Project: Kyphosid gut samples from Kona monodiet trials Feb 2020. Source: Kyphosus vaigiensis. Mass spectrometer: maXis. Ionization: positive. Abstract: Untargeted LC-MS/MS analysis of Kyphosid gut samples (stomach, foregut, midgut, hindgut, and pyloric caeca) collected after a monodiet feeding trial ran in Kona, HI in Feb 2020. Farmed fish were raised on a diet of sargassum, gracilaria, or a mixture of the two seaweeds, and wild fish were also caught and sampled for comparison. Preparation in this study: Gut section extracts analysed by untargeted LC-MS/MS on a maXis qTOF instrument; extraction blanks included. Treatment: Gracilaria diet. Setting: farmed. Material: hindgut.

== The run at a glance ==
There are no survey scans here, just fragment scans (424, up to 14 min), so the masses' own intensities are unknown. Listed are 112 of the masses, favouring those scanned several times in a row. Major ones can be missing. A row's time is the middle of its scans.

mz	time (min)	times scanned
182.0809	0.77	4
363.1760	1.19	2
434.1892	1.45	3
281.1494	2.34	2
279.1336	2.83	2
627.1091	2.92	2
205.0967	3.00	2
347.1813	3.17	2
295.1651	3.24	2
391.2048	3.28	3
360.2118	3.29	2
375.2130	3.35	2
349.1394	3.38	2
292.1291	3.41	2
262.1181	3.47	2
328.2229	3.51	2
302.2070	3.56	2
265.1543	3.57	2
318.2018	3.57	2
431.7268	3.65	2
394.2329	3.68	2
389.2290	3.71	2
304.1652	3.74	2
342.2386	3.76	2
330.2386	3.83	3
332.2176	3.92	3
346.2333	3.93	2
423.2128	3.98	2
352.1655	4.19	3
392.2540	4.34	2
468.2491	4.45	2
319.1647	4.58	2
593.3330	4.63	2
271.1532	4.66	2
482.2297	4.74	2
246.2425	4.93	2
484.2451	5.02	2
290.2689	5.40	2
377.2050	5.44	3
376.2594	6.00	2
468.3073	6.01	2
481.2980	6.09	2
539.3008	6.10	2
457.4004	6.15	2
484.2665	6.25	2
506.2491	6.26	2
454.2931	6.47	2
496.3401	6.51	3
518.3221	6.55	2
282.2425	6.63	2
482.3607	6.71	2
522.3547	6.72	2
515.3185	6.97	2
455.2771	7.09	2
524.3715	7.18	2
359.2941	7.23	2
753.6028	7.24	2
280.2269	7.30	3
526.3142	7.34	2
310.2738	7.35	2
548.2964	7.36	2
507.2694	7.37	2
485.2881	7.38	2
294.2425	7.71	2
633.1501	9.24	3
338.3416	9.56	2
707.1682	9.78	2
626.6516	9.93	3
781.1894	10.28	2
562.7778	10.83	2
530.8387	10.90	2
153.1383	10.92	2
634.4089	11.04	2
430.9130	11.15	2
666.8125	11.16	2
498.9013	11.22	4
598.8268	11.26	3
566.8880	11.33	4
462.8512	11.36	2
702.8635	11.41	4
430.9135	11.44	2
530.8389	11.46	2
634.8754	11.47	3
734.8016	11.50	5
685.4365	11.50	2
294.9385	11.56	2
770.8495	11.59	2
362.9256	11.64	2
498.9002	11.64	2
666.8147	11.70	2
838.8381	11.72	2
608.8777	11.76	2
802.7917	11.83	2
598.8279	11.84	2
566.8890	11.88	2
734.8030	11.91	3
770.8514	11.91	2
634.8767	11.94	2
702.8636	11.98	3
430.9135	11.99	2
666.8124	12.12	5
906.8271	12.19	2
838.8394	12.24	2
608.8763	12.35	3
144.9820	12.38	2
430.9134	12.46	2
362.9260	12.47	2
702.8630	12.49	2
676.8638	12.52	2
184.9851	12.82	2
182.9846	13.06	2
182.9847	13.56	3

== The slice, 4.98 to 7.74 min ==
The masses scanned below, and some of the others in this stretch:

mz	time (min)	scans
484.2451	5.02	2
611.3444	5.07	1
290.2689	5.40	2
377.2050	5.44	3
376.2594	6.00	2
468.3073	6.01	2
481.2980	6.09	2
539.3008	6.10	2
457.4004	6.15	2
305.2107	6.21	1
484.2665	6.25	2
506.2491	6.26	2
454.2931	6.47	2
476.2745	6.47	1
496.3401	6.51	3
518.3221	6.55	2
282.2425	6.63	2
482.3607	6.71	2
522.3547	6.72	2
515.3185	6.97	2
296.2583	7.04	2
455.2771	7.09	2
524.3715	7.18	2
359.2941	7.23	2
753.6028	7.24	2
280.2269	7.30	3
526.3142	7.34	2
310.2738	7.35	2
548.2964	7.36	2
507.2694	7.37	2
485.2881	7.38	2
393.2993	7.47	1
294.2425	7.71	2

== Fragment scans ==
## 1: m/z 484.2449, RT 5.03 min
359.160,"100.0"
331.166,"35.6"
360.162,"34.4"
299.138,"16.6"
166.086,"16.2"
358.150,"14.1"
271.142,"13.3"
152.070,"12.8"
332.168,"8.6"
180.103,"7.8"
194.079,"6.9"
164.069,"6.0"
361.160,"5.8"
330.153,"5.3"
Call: Composition C26H34N3O6+; not identified further. (p = 0.98).
Fragment ions:
m/z 166.086 C9H12NO2+
m/z 180.103 C10H14NO2+
m/z 271.142 C13H21NO5+•
m/z 299.138 C14H21NO6+•
m/z 331.166 C18H23N2O4+
m/z 359.160 C19H23N2O5+

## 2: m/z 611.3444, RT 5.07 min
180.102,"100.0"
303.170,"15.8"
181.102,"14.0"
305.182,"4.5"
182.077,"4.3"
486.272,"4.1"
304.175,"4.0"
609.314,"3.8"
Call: Likely formula C33H46N4O7 ([M+H]+, ion C33H47N4O7+). (p = 0.85).
Fragment ions:
m/z 180.102 C10H14NO2+
m/z 303.170 C17H23N2O3+
m/z 305.182 C12H25N4O5+

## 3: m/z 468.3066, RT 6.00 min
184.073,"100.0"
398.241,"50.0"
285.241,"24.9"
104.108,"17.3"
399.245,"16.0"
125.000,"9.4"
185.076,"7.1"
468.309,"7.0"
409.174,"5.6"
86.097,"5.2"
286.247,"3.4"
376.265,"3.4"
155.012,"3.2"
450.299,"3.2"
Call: [M+H]+ of LPC 14:0, C22H46NO7P (rule-based lipid annotation).
Fragment ions:
m/z 86.097 C5H12N+
m/z 104.108 C5H14NO+
m/z 125.000 C2H6O4P+
m/z 468.309 C22H47NO7P+ (precursor)

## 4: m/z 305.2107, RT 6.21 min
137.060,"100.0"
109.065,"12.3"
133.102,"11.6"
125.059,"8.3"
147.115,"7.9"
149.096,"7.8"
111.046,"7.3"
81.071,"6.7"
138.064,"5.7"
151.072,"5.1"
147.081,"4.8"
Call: Likely formula C19H28O3 ([M+H]+, ion C19H29O3+). (p = 0.90).
Structure candidates for C19H28O3 [M+H]+, most likely first:
[8]-Shogaol, CCCCCCCC=CC(=O)CCc1ccc(O)c(OC)c1: 13%
something else: 87%
Fragment ions:
m/z 109.065 C7H9O+
m/z 133.102 C10H13+
m/z 137.060 C8H9O2+
m/z 147.081 C10H11O+
m/z 149.096 C10H13O+

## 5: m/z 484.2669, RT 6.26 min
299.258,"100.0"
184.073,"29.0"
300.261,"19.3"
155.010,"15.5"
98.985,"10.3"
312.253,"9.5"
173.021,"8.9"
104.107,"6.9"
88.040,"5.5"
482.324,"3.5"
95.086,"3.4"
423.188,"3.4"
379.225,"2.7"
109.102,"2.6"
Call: Composition C21H43NO9P+; not identified further. (p = 1.00).
Fragment ions:
m/z 88.040 C3H6NO2+
m/z 98.985 H4O4P+
m/z 104.107 C5H14NO+
m/z 173.021 C3H10O6P+
m/z 299.258 C18H35O3+
m/z 312.253 C18H34NO3+

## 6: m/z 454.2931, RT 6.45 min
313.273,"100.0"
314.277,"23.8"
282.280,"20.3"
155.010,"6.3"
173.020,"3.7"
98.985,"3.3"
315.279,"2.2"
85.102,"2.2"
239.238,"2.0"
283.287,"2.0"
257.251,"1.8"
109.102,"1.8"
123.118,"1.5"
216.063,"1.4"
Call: [M+H]+ of LPE 16:0, C21H44NO7P (rule-based lipid annotation).
Fragment ions:
m/z 155.010 C3H8O5P+
m/z 282.280 C18H36NO+

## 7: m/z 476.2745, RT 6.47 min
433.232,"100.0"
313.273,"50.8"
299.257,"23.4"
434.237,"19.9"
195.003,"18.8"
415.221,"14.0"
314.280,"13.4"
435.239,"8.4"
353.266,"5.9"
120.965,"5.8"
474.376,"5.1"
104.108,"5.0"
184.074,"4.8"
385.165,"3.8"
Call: Appears at about the same time as scan 6, and together they fit one molecule, C21H44NO7P, as [M+H]+ there and [M+Na]+ here. C21H44NO7P, [M+Na]+: LPE 16:0 or an isomer (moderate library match).
Fragment ions:
m/z 195.003 C3H9NaO6P+
m/z 313.273 C19H37O3+
m/z 353.266 C19H38NaO4+
m/z 415.221 C19H37NaO6P+ (loss of C2H7NO)
m/z 433.232 C19H39NaO7P+ (loss of C2H5N)

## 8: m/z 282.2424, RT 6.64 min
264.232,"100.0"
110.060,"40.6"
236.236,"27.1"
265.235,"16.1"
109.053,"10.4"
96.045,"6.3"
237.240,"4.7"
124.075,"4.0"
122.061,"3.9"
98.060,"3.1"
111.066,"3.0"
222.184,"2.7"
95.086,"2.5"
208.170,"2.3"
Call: Composition C17H32NO2+; not identified further. (p = 0.99).
Fragment ions:
m/z 96.045 C5H6NO+
m/z 109.053 C6H7NO+•
m/z 110.060 C6H8NO+
m/z 124.075 C7H10NO+
m/z 264.232 C17H30NO+ (loss of H2O)

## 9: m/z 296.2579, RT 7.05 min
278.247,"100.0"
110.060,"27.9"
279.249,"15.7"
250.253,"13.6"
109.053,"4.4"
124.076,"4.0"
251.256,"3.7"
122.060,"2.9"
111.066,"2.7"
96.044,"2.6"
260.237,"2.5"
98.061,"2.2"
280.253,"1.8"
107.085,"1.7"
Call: Likely formula C18H33NO2 ([M+H]+, ion C18H34NO2+). (p = 0.82).
Fragment ions:
m/z 110.060 C6H8NO+
m/z 124.076 C7H10NO+
m/z 250.253 C17H32N+ (loss of CH2O2)
m/z 278.247 C18H32NO+ (loss of H2O)

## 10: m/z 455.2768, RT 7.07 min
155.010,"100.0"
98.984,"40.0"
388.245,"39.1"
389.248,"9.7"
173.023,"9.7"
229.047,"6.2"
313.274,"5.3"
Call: Likely formula C21H43O8P ([M+H]+, ion C21H44O8P+). (p = 0.92).
Fragment ions:
m/z 98.984 H4O4P+
m/z 155.010 C3H8O5P+
m/z 229.047 C6H14O7P+
m/z 313.274 C19H37O3+

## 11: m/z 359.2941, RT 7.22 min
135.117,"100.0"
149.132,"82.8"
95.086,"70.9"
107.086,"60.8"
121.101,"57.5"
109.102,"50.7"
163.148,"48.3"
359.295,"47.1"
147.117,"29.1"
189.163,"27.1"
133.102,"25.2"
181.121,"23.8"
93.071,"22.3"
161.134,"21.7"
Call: Composition C24H39O2+; not identified further. (p = 1.00).
Fragment ions:
m/z 93.071 C7H9+
m/z 95.086 C7H11+
m/z 107.086 C8H11+
m/z 109.102 C8H13+
m/z 121.101 C9H13+
m/z 133.102 C10H13+
m/z 135.117 C10H15+
m/z 147.117 C11H15+
m/z 149.132 C11H17+
m/z 161.134 C12H17+
m/z 163.148 C12H19+
m/z 189.163 C14H21+
m/z 359.295 C24H39O2+ (precursor)

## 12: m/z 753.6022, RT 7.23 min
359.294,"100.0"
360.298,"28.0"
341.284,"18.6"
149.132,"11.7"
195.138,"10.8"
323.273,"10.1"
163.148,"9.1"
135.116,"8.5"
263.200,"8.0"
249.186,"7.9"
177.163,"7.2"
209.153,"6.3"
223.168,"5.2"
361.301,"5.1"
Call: Composition C48H81O6+; not identified further. (p = 1.00). Class: Steroids and steroid derivatives.
Fragment ions:
m/z 135.116 C10H15+
m/z 149.132 C11H17+
m/z 163.148 C12H19+
m/z 195.138 C12H19O2+
m/z 209.153 C13H21O2+
m/z 249.186 C16H25O2+
m/z 263.200 C17H27O2+
m/z 323.273 C24H35+
m/z 341.284 C24H37O+
m/z 359.294 C24H39O2+

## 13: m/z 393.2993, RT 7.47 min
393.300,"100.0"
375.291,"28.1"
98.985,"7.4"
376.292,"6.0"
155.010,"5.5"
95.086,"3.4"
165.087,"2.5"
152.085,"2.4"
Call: Likely formula C24H40O4 ([M+H]+, ion C24H41O4+). (p = 0.94).
Fragment ions:
m/z 95.086 C7H11+
m/z 375.291 C24H39O3+ (loss of H2O)
m/z 393.300 C24H41O4+ (precursor)

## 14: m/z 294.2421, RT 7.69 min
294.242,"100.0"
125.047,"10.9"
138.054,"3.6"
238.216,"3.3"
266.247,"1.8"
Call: Tentative composition C18H32NO2+. (p = 0.86).
Fragment ions:
m/z 125.047 C6H7NO2+•
m/z 238.216 C15H28NO+ (loss of C3H4O)
m/z 266.247 C17H32NO+ (loss of CO)
m/z 294.242 C18H32NO2+ (precursor)

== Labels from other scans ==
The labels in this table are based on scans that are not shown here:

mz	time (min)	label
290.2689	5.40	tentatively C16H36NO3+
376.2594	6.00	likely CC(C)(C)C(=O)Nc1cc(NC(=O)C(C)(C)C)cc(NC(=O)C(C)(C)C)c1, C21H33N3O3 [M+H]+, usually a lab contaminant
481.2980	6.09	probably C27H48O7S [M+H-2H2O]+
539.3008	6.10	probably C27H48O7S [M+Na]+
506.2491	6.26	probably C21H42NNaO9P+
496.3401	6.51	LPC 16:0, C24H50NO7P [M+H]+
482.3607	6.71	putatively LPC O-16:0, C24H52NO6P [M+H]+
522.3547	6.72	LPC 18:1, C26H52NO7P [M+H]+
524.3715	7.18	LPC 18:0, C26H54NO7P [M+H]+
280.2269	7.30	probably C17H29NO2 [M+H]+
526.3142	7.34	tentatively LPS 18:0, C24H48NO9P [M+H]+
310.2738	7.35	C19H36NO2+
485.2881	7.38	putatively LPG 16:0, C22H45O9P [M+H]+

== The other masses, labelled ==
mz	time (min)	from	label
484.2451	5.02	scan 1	C26H34N3O6+
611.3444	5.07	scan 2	probably C33H46N4O7 [M+H]+
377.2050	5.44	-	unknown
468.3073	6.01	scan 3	LPC 14:0, C22H46NO7P [M+H]+
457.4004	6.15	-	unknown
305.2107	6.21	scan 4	probably C19H28O3 [M+H]+
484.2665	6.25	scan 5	C21H43NO9P+
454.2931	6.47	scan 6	LPE 16:0, C21H44NO7P [M+H]+
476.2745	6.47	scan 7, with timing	probably [M+Na]+ of the molecule that gives 454.2931 (LPE 16:0)
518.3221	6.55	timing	probably [M+Na]+ of the molecule that gives 496.3401 (LPC 16:0)
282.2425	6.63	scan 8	C17H32NO2+
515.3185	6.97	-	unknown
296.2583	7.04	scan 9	probably C18H33NO2 [M+H]+
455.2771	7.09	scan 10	probably C21H43O8P [M+H]+
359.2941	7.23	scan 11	C24H39O2+
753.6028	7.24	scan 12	C48H81O6+
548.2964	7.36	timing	probably [M+Na]+ of the molecule that gives 526.3142 (tentatively LPS 18:0)
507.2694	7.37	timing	probably [M+Na]+ of the molecule that gives 485.2881 (putatively LPG 16:0)
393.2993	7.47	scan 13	probably C24H40O4 [M+H]+
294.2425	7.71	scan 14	tentatively C18H32NO2+

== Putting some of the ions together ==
- At 6.47 min, 2 masses probably come from one molecule, LPE 16:0 (C21H44NO7P): 454.2931 [M+H]+ and 476.2745 [M+Na]+.
- At 6.51 min, 2 masses probably come from one molecule, LPC 16:0 (C24H50NO7P): 496.3401 [M+H]+ and 518.3221 [M+Na]+.
- At 7.34 min, 2 masses probably come from one molecule, tentatively LPS 18:0 (C24H48NO9P): 526.3142 [M+H]+ and 548.2964 [M+Na]+.
- At 7.38 min, 2 masses probably come from one molecule, putatively LPG 16:0 (C22H45O9P): 485.2881 [M+H]+ and 507.2694 [M+Na]+.